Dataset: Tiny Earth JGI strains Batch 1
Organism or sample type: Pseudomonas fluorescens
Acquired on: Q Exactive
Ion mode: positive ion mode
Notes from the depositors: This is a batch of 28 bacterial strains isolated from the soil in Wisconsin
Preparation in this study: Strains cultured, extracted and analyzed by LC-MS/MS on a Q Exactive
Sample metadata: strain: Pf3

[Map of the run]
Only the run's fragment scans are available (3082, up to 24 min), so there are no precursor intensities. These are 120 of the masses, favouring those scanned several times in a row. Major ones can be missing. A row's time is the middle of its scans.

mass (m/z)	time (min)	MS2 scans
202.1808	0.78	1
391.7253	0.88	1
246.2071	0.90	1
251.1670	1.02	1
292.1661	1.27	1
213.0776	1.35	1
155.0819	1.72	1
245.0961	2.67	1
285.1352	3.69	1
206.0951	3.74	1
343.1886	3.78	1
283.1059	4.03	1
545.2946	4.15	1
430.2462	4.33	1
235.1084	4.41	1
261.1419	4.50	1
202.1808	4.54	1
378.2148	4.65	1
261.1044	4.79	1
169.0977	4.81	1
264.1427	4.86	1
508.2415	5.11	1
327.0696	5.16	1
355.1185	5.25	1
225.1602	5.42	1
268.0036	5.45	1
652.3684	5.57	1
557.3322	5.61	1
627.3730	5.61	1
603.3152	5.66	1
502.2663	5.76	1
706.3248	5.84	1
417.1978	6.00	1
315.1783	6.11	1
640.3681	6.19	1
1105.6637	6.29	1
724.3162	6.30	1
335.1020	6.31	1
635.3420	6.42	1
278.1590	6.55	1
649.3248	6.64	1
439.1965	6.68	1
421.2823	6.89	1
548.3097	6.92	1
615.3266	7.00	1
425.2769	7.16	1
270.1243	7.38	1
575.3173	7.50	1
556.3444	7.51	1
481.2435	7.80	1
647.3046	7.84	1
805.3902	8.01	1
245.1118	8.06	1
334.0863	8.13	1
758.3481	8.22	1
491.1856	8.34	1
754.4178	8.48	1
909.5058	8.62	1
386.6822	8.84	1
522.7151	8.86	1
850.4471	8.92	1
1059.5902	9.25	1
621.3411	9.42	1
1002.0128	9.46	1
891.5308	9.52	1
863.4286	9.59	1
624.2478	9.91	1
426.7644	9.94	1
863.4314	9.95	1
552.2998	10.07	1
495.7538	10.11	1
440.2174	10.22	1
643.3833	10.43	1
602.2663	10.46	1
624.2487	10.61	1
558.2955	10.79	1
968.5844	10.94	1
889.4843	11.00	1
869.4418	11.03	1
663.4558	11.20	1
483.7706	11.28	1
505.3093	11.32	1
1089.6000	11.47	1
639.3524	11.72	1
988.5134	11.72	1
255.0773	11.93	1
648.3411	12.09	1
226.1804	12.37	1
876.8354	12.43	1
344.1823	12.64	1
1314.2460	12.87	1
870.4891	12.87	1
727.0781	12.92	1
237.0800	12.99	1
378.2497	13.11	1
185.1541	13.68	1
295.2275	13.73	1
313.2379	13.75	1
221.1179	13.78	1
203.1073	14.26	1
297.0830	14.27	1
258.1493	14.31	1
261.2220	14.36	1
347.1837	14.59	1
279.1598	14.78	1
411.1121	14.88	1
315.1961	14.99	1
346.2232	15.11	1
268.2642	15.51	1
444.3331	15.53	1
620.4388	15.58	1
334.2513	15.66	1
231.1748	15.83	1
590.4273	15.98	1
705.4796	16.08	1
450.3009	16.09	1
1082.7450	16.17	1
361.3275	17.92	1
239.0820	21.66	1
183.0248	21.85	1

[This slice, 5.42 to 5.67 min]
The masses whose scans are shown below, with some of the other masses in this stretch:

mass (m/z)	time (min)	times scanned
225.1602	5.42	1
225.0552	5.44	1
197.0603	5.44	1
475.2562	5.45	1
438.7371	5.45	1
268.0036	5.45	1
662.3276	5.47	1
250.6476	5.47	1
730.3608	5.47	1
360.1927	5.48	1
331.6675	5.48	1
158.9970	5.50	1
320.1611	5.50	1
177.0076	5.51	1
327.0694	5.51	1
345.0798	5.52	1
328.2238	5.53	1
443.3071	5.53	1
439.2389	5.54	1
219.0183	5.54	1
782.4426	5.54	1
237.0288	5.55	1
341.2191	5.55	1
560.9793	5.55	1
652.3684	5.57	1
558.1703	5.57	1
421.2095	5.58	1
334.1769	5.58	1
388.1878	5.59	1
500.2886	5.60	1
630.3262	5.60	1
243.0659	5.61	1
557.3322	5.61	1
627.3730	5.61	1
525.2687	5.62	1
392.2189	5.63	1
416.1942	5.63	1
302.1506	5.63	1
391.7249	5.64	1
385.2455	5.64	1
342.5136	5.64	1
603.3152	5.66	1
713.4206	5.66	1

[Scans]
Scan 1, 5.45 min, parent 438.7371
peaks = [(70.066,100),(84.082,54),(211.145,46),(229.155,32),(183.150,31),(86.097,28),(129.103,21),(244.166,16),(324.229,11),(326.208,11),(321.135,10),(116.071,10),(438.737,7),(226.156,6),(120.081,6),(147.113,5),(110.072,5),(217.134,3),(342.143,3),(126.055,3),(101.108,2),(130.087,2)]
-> By mass alone: 147.113 C6H15N2O2+, 129.103 C6H13N2O+, 120.081 C8H10N+, 116.071 C5H10NO2+, 86.097 C5H12N+, 84.082 C5H10N+.

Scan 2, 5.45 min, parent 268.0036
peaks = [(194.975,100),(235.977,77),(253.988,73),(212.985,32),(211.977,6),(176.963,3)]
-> Reads as inorganic or metal-containing ion. (p = 0.80)

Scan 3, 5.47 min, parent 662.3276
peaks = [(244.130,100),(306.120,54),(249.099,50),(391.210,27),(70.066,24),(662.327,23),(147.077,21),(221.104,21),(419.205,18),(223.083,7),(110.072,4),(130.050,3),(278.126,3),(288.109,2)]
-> C29H44N9O9+; most likely C29H43N9O9 as [M+H]+. No structure assigned. (p = 0.96). Likely class: Polypeptides.
Assigned peaks:
m/z 70.066 C4H8N+
m/z 147.077 C5H11N2O3+
m/z 221.104 C10H13N4O2+
m/z 223.083 C9H11N4O3+
m/z 244.130 C10H18N3O4+
m/z 249.099 C11H13N4O3+
m/z 391.210 C18H27N6O4+
m/z 662.327 precursor
Ranked candidates for C29H43N9O9 [M+H]+:
0.12 CC(C)CC(NC(=O)CNC(=O)C(Cc1cnc[nH]1)NC(=O)C1CCC(=O)N1)C(=O)N1CCCC1C(=O)NC(CCC(N)=O)C(=O)O (in silico)
0.09 CCC(C)C(NC(=O)CNC(=O)C(Cc1cnc[nH]1)NC(=O)C1CCC(=O)N1)C(=O)N1CCCC1C(=O)NC(CCC(N)=O)C(=O)O (in silico)
0.79 something else

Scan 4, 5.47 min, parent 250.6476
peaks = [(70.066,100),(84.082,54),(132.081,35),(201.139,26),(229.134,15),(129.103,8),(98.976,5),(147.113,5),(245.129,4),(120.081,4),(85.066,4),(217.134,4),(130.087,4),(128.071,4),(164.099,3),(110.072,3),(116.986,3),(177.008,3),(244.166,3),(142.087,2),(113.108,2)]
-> Unassigned.

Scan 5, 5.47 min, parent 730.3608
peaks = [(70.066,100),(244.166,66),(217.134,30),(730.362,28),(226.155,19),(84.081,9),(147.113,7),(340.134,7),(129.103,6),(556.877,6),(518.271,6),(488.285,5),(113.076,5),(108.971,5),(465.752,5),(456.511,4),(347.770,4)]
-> C35H52N7O8S+; most likely C35H51N7O8S as [M+H]+. No structure assigned. (p = 0.95). Likely class: Carboxylic acids and derivatives.
Assigned peaks:
m/z 70.066 C4H8N+
m/z 84.081 C5H10N+
m/z 129.103 C6H13N2O+
m/z 147.113 C6H15N2O2+
m/z 217.134 C13H17N2O+
m/z 226.155 C11H20N3O2+
m/z 244.166 C11H22N3O3+
m/z 730.362 precursor

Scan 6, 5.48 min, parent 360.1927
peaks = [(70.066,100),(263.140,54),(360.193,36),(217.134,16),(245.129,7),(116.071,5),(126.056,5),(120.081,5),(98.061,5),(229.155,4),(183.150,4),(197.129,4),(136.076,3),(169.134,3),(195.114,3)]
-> Tentatively Pro-Pro-Phe, O=C(O)C(Cc1ccccc1)NC(=O)C1CCCN1C(=O)C1CCCN1 or a related isomer (C19H25N3O4, [M+H]+). (p = 0.52). Likely class: Polypeptides.
Assigned peaks:
m/z 70.066 C4H8N+
m/z 98.061 C5H8NO+
m/z 116.071 C5H10NO2+
m/z 120.081 C8H10N+
m/z 126.056 C6H8NO2+
m/z 183.150 C10H19N2O+
m/z 217.134 C13H17N2O+
m/z 229.155 C11H21N2O3+
m/z 245.129 C14H17N2O2+
m/z 263.140 C14H19N2O3+ (C5H7NO lost)
m/z 360.193 precursor
Ranked candidates for C19H25N3O4 [M+H]+:
0.35 Pro-Pro-Phe, O=C(O)C(Cc1ccccc1)NC(=O)C1CCCN1C(=O)C1CCCN1
0.04 Pro-Phe-Pro, O=C(NC(Cc1ccccc1)C(=O)N1CCCC1C(=O)O)C1CCCN1
0.61 something else

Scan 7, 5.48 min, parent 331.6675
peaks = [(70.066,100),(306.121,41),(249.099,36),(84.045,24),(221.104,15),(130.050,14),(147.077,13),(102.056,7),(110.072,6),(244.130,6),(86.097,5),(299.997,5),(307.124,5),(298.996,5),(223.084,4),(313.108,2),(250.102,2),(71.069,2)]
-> By mass alone: 130.050 C5H8NO3+, 110.072 C5H8N3+, 102.056 C4H8NO2+, 86.097 C5H12N+, 84.045 C4H6NO+.

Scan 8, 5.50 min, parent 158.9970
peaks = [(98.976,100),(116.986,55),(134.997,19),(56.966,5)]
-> Reads as inorganic or metal-containing ion. (p = 0.80)

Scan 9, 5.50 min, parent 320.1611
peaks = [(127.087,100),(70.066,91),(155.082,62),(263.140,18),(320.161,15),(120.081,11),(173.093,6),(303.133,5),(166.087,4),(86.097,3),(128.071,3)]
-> Ion formula C16H22N3O4+; adduct and structure open. Possibly formed in the source. (p = 1.00).
Assigned peaks:
m/z 70.066 C4H8N+
m/z 120.081 C8H10N+
m/z 127.087 C6H11N2O+
m/z 155.082 C7H11N2O2+
m/z 166.087 C9H12NO2+
m/z 173.093 C7H13N2O3+
m/z 263.140 C14H19N2O3+ (C2H3NO lost)
m/z 320.161 precursor

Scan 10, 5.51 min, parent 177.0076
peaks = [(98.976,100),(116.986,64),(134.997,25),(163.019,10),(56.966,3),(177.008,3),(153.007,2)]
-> Probably not a sample metabolite as such: calcium adduct ion, CaC4H9O5+. (p = 0.91)

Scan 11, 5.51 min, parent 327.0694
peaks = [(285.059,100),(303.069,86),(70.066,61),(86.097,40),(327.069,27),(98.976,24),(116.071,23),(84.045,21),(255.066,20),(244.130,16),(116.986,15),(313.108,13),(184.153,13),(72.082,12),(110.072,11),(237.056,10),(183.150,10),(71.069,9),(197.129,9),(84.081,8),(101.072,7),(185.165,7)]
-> Neutral losses: C2H2O to 285.059. By mass alone: 116.071 C5H10NO2+, 110.072 C5H8N3+, 101.072 C4H9N2O+, 86.097 C5H12N+, 84.081 C5H10N+, 84.045 C4H6NO+.

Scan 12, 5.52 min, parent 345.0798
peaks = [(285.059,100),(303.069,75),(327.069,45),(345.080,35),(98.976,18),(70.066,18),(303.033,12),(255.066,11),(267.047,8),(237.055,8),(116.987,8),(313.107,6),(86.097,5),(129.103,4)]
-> Neutral losses: H2O to 327.069, C2H2O to 303.069, C3H6 to 303.033, C2H4O2 to 285.059.

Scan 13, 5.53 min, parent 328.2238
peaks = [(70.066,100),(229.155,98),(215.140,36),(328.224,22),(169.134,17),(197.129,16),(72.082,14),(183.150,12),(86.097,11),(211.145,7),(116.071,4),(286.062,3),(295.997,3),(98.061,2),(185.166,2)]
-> Tentatively Diprotin B, CC(C)CC(NC(=O)C1CCCN1C(=O)C(N)C(C)C)C(=O)O or a related isomer (C16H29N3O4, [M+H]+). (p = 0.52). Likely class: Carboxylic acids and derivatives.
Assigned peaks:
m/z 70.066 C4H8N+
m/z 72.082 C4H10N+
m/z 86.097 C5H12N+
m/z 169.134 C9H17N2O+
m/z 183.150 C10H19N2O+
m/z 197.129 C10H17N2O2+
m/z 211.145 C11H19N2O2+
m/z 215.140 C10H19N2O3+
m/z 229.155 C11H21N2O3+ (C5H9NO lost)
m/z 328.224 precursor
Ranked candidates for C16H29N3O4 [M+H]+:
0.30 Diprotin B, CC(C)CC(NC(=O)C1CCCN1C(=O)C(N)C(C)C)C(=O)O
0.11 CCC(C)C(NC(=O)C1CCCN1C(=O)C(N)C(C)C)C(=O)O
0.59 something else

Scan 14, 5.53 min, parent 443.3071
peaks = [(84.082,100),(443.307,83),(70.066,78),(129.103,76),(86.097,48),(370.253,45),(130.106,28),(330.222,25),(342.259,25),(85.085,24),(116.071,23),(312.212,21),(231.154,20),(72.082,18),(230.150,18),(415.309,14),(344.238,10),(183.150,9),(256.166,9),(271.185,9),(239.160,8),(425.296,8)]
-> By mass alone: 129.103 C6H13N2O+, 116.071 C5H10NO2+, 86.097 C5H12N+, 84.082 C5H10N+.

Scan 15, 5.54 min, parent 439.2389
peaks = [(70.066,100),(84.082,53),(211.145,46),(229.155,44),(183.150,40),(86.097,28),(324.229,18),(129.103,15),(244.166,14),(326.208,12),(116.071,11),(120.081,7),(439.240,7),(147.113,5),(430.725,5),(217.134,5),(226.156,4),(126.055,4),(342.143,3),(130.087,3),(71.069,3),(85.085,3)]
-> By mass alone: 147.113 C6H15N2O2+, 129.103 C6H13N2O+, 120.081 C8H10N+, 116.071 C5H10NO2+, 86.097 C5H12N+, 84.082 C5H10N+.

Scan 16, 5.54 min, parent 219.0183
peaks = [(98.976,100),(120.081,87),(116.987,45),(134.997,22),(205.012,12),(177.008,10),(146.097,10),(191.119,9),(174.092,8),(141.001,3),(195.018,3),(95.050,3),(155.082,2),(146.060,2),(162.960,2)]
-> No annotation.

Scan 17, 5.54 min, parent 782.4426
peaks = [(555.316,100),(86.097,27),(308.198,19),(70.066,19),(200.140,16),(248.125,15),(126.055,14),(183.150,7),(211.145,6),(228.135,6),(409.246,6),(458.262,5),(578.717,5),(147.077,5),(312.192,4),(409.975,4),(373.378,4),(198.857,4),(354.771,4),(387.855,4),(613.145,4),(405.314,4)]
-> Tentatively CCC(C)C(NC(=O)C(N)CC(N)=O)C(=O)N1CCCC1C(=O)N1CCCC1C(=O)NC(CC(C)C)C(=O)NC(C(=O)NC(CCC(N)=O)C(=O)O)C(C)O or a related isomer (C35H59N9O11, [M+H]+). (p = 0.52). Likely class: Polypeptides.
Assigned peaks:
m/z 70.066 C4H8N+
m/z 86.097 C5H12N+
m/z 126.055 C6H8NO2+
m/z 147.077 C5H11N2O3+
m/z 183.150 C10H19N2O+
m/z 200.140 C9H18N3O2+
m/z 211.145 C11H19N2O2+
m/z 228.135 C10H18N3O3+
m/z 248.125 C9H18N3O5+
m/z 308.198 C16H26N3O3+
m/z 555.316 C25H43N6O8+

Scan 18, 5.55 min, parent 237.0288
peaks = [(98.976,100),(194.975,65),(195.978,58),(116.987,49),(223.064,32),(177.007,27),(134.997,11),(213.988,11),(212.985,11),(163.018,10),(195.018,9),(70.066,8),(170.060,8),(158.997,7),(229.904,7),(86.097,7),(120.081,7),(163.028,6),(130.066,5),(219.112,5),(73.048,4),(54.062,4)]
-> Reads as inorganic or metal-containing ion. (p = 0.80)

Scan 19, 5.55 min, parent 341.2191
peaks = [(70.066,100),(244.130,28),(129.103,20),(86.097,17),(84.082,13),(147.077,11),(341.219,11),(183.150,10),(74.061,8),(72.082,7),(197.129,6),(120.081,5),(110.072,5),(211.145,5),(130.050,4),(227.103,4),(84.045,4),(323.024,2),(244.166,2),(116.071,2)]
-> C16H29N4O4+; most likely C16H28N4O4 as [M+H]+. No structure assigned. (p = 0.96).
Assigned peaks:
m/z 70.066 C4H8N+
m/z 72.082 C4H10N+
m/z 74.061 C3H8NO+
m/z 84.045 C4H6NO+
m/z 84.082 C5H10N+
m/z 86.097 C5H12N+
m/z 110.072 C5H8N3+
m/z 120.081 C8H10N+
m/z 129.103 C6H13N2O+
m/z 130.050 C5H8NO3+
m/z 147.077 C5H11N2O3+
m/z 183.150 C10H19N2O+
m/z 197.129 C10H17N2O2+
m/z 211.145 C11H19N2O2+
m/z 227.103 C10H15N2O4+
m/z 244.130 C10H18N3O4+ (C6H11N lost)
m/z 341.219 precursor

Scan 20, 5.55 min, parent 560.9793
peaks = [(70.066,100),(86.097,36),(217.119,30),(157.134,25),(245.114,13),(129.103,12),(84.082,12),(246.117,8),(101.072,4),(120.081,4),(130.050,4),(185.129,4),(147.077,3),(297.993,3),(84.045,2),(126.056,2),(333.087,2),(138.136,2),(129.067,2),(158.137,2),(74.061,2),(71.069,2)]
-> By mass alone: 157.134 C8H17N2O+, 129.103 C6H13N2O+, 86.097 C5H12N+, 84.082 C5H10N+.

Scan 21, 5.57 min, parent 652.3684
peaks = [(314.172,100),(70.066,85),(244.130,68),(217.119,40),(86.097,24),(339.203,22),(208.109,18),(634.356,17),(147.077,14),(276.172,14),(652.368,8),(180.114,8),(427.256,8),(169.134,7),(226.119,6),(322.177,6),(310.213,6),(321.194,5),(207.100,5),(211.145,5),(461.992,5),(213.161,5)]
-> C30H50N7O9+; most likely C30H49N7O9 as [M+H]+. No structure assigned. (p = 0.98). Likely class: Polypeptides.
Assigned peaks:
m/z 70.066 C4H8N+
m/z 86.097 C5H12N+
m/z 147.077 C5H11N2O3+
m/z 169.134 C9H17N2O+
m/z 180.114 C9H14N3O+
m/z 207.100 C8H11N6O+
m/z 208.109 C10H14N3O2+
m/z 211.145 C11H19N2O2+
m/z 213.161 C11H21N2O2+
m/z 217.119 C9H17N2O4+
m/z 226.119 C10H16N3O3+
m/z 244.130 C10H18N3O4+
m/z 276.172 C15H22N3O2+
m/z 310.213 C16H28N3O3+
m/z 314.172 C14H24N3O5+
m/z 321.194 C16H25N4O3+
m/z 322.177 C16H24N3O4+
m/z 427.256 C20H35N4O6+
m/z 652.368 precursor

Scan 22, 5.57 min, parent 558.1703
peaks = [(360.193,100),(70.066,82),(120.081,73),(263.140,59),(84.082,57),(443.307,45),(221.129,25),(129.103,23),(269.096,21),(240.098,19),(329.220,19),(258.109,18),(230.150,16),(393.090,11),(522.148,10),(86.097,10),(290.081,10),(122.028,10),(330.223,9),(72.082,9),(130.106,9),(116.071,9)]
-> Tentative composition C22H32N5O8S2+. (p = 0.73).
Assigned peaks:
m/z 70.066 C4H8N+
m/z 72.082 C4H10N+
m/z 84.082 C5H10N+
m/z 86.097 C5H12N+
m/z 116.071 C5H10NO2+
m/z 120.081 C8H10N+
m/z 122.028 C3H8NO2S+
m/z 129.103 C6H13N2O+
m/z 221.129 C12H17N2O2+
m/z 230.150 C10H20N3O3+
m/z 263.140 C14H19N2O3+
m/z 522.148 C22H28N5O6S2+ (2 H2O lost)

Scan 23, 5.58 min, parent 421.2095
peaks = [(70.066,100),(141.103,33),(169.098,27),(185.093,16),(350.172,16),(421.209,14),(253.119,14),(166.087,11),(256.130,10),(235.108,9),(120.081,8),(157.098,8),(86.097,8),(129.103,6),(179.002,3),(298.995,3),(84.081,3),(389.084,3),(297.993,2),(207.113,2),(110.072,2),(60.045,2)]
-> C20H29N4O6+; most likely C20H28N4O6 as [M+H]+. No structure assigned. (p = 1.00). Likely class: Polypeptides.
Assigned peaks:
m/z 70.066 C4H8N+
m/z 86.097 C5H12N+
m/z 120.081 C8H10N+
m/z 129.103 C6H13N2O+
m/z 141.103 C7H13N2O+
m/z 157.098 C7H13N2O2+
m/z 166.087 C9H12NO2+
m/z 169.098 C8H13N2O2+
m/z 185.093 C8H13N2O3+
m/z 235.108 C12H15N2O3+
m/z 253.119 C12H17N2O4+
m/z 256.130 C11H18N3O4+
m/z 350.172 C17H24N3O5+ (C3H5NO lost)
m/z 421.209 precursor
Ranked candidates for C20H28N4O6 [M+H]+:
0.22 CC(N)C(=O)N1CCCC1C(=O)NC(CO)C(=O)NC(Cc1ccccc1)C(=O)O (in silico)
0.78 something else

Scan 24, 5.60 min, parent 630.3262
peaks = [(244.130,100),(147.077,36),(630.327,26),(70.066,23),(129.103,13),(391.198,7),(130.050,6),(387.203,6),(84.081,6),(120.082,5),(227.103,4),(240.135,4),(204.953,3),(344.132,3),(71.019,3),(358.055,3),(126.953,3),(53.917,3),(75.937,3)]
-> C30H44N7O8+; most likely C30H43N7O8 as [M+H]+. No structure assigned. (p = 0.97). Likely class: Polypeptides.
Assigned peaks:
m/z 70.066 C4H8N+
m/z 84.081 C5H10N+
m/z 120.082 C8H10N+
m/z 129.103 C6H13N2O+
m/z 130.050 C5H8NO3+
m/z 147.077 C5H11N2O3+
m/z 244.130 C10H18N3O4+
m/z 391.198 C19H27N4O5+
m/z 630.327 precursor
Ranked candidates for C30H43N7O8 [M+H]+:
0.23 NCCCCC(NC(=O)C1CCC(=O)N1)C(=O)NC(Cc1ccccc1)C(=O)N1CCCC1C(=O)NC(CCC(N)=O)C(=O)O (in silico)
0.77 something else

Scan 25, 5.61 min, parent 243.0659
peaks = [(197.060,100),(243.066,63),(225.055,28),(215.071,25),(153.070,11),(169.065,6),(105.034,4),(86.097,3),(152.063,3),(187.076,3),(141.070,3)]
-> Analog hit: 1-Hydroxyanthraquinone | O=C1c2ccccc2C(=O)c2c(O)cccc21 | [M+H]+ | delta +18.0106 | +H2O. Ion formula C14H11O4+. The formula is firmer than the structure.
Assigned peaks:
m/z 105.034 C7H5O+
m/z 141.070 C11H9+
m/z 153.070 C12H9+ (C2H2O4 lost)
m/z 169.065 C12H9O+ (C2H2O3 lost)
m/z 187.076 C12H11O2+ (C2O2 lost)
m/z 197.060 C13H9O2+ (CH2O2 lost)
m/z 215.071 C13H11O3+ (CO lost)
m/z 225.055 C14H9O3+ (H2O lost)
m/z 243.066 precursor

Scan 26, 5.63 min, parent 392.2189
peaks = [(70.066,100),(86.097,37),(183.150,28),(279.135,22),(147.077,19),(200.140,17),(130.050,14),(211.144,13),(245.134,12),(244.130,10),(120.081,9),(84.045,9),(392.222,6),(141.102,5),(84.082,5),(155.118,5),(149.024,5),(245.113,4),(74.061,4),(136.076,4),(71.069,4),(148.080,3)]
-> C20H30N3O5+; most likely C20H29N3O5 as [M+H]+. No structure assigned. (p = 0.98). Likely class: Carboxylic acids and derivatives.
Assigned peaks:
m/z 70.066 C4H8N+
m/z 84.045 C4H6NO+
m/z 84.082 C5H10N+
m/z 86.097 C5H12N+
m/z 120.081 C8H10N+
m/z 130.050 C5H8NO3+
m/z 141.102 C7H13N2O+
m/z 147.077 C5H11N2O3+
m/z 149.024 C8H5O3+
m/z 155.118 C8H15N2O+
m/z 183.150 C10H19N2O+
m/z 200.140 C9H18N3O2+
m/z 211.144 C11H19N2O2+
m/z 244.130 C10H18N3O4+
m/z 245.113 C10H17N2O5+
m/z 245.134 C19H17+
m/z 279.135 C14H19N2O4+
m/z 392.222 precursor

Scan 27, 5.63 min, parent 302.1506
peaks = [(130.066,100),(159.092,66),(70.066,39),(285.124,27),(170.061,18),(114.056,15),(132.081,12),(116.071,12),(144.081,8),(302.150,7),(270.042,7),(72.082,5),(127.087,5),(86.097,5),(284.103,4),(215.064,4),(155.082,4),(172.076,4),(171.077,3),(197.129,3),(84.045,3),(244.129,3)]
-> Ion formula C16H20N3O3+; adduct and structure open. (p = 1.00). Likely class: Carboxylic acids and derivatives. Possibly formed in the source.
Assigned peaks:
m/z 70.066 C4H8N+
m/z 72.082 C4H10N+
m/z 86.097 C5H12N+
m/z 114.056 C5H8NO2+
m/z 116.071 C5H10NO2+
m/z 127.087 C6H11N2O+
m/z 130.066 C9H8N+
m/z 132.081 C9H10N+
m/z 144.081 C10H10N+
m/z 159.092 C10H11N2+
m/z 170.061 C11H8NO+
m/z 285.124 C16H17N2O3+ (NH3 lost)
m/z 302.150 precursor

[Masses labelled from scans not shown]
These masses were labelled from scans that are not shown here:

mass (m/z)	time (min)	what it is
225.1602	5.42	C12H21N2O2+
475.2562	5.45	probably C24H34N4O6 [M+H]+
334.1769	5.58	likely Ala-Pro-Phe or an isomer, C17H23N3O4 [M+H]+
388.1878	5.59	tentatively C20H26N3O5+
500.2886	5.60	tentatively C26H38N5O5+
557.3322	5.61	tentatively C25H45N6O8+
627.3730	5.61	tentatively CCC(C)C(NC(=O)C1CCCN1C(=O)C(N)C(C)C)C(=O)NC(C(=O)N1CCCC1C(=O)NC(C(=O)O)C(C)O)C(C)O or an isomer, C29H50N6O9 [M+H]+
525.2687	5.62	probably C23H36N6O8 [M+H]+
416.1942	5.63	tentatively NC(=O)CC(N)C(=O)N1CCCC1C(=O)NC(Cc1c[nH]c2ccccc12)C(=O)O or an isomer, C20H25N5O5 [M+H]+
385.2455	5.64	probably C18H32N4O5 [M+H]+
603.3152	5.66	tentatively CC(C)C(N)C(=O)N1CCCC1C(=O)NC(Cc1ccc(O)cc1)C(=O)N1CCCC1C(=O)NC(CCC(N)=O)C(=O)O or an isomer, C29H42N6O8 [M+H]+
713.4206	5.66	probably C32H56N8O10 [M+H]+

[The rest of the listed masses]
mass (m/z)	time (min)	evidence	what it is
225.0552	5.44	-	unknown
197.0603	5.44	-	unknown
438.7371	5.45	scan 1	unknown
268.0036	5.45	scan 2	probably an inorganic or metal-containing ion
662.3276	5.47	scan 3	probably C29H43N9O9 [M+H]+
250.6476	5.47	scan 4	unknown
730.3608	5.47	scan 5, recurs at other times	probably C35H51N7O8S [M+H]+ (perhaps background, or a peak's tail)
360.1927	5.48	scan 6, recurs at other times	tentatively Pro-Pro-Phe or an isomer, C19H25N3O4 [M+H]+ (perhaps background, or a peak's tail)
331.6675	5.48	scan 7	unknown
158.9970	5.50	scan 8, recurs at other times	probably an inorganic or metal-containing ion (perhaps background, or a peak's tail)
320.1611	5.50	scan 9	C16H22N3O4+
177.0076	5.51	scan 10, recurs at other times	probably a calcium adduct ion (perhaps background, or a peak's tail)
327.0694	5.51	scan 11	unknown
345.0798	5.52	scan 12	unknown
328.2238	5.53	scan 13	tentatively Diprotin B or an isomer, C16H29N3O4 [M+H]+
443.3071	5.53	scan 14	unknown
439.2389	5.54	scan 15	unknown
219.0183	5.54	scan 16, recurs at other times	unknown (perhaps background, or a peak's tail)
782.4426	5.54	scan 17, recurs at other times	tentatively CCC(C)C(NC(=O)C(N)CC(N)=O)C(=O)N1CCCC1C(=O)N1CCCC1C(=O)NC(CC(C)C)C(=O)NC(C(=O)NC(CCC(N)=O)C(=O)O)C(C)O or an isomer, C35H59N9O11 [M+H]+ (perhaps background, or a peak's tail)
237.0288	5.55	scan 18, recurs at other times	probably an inorganic or metal-containing ion (perhaps background, or a peak's tail)
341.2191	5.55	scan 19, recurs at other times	probably C16H28N4O4 [M+H]+ (perhaps background, or a peak's tail)
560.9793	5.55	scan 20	unknown
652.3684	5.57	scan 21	probably C30H49N7O9 [M+H]+
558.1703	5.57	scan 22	tentatively C22H32N5O8S2+
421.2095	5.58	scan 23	probably C20H28N4O6 [M+H]+
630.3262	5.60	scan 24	probably C30H43N7O8 [M+H]+
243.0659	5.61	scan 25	C14H11O4+
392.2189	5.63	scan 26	probably C20H29N3O5 [M+H]+
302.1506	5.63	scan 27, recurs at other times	C16H20N3O3+ (perhaps background, or a peak's tail)
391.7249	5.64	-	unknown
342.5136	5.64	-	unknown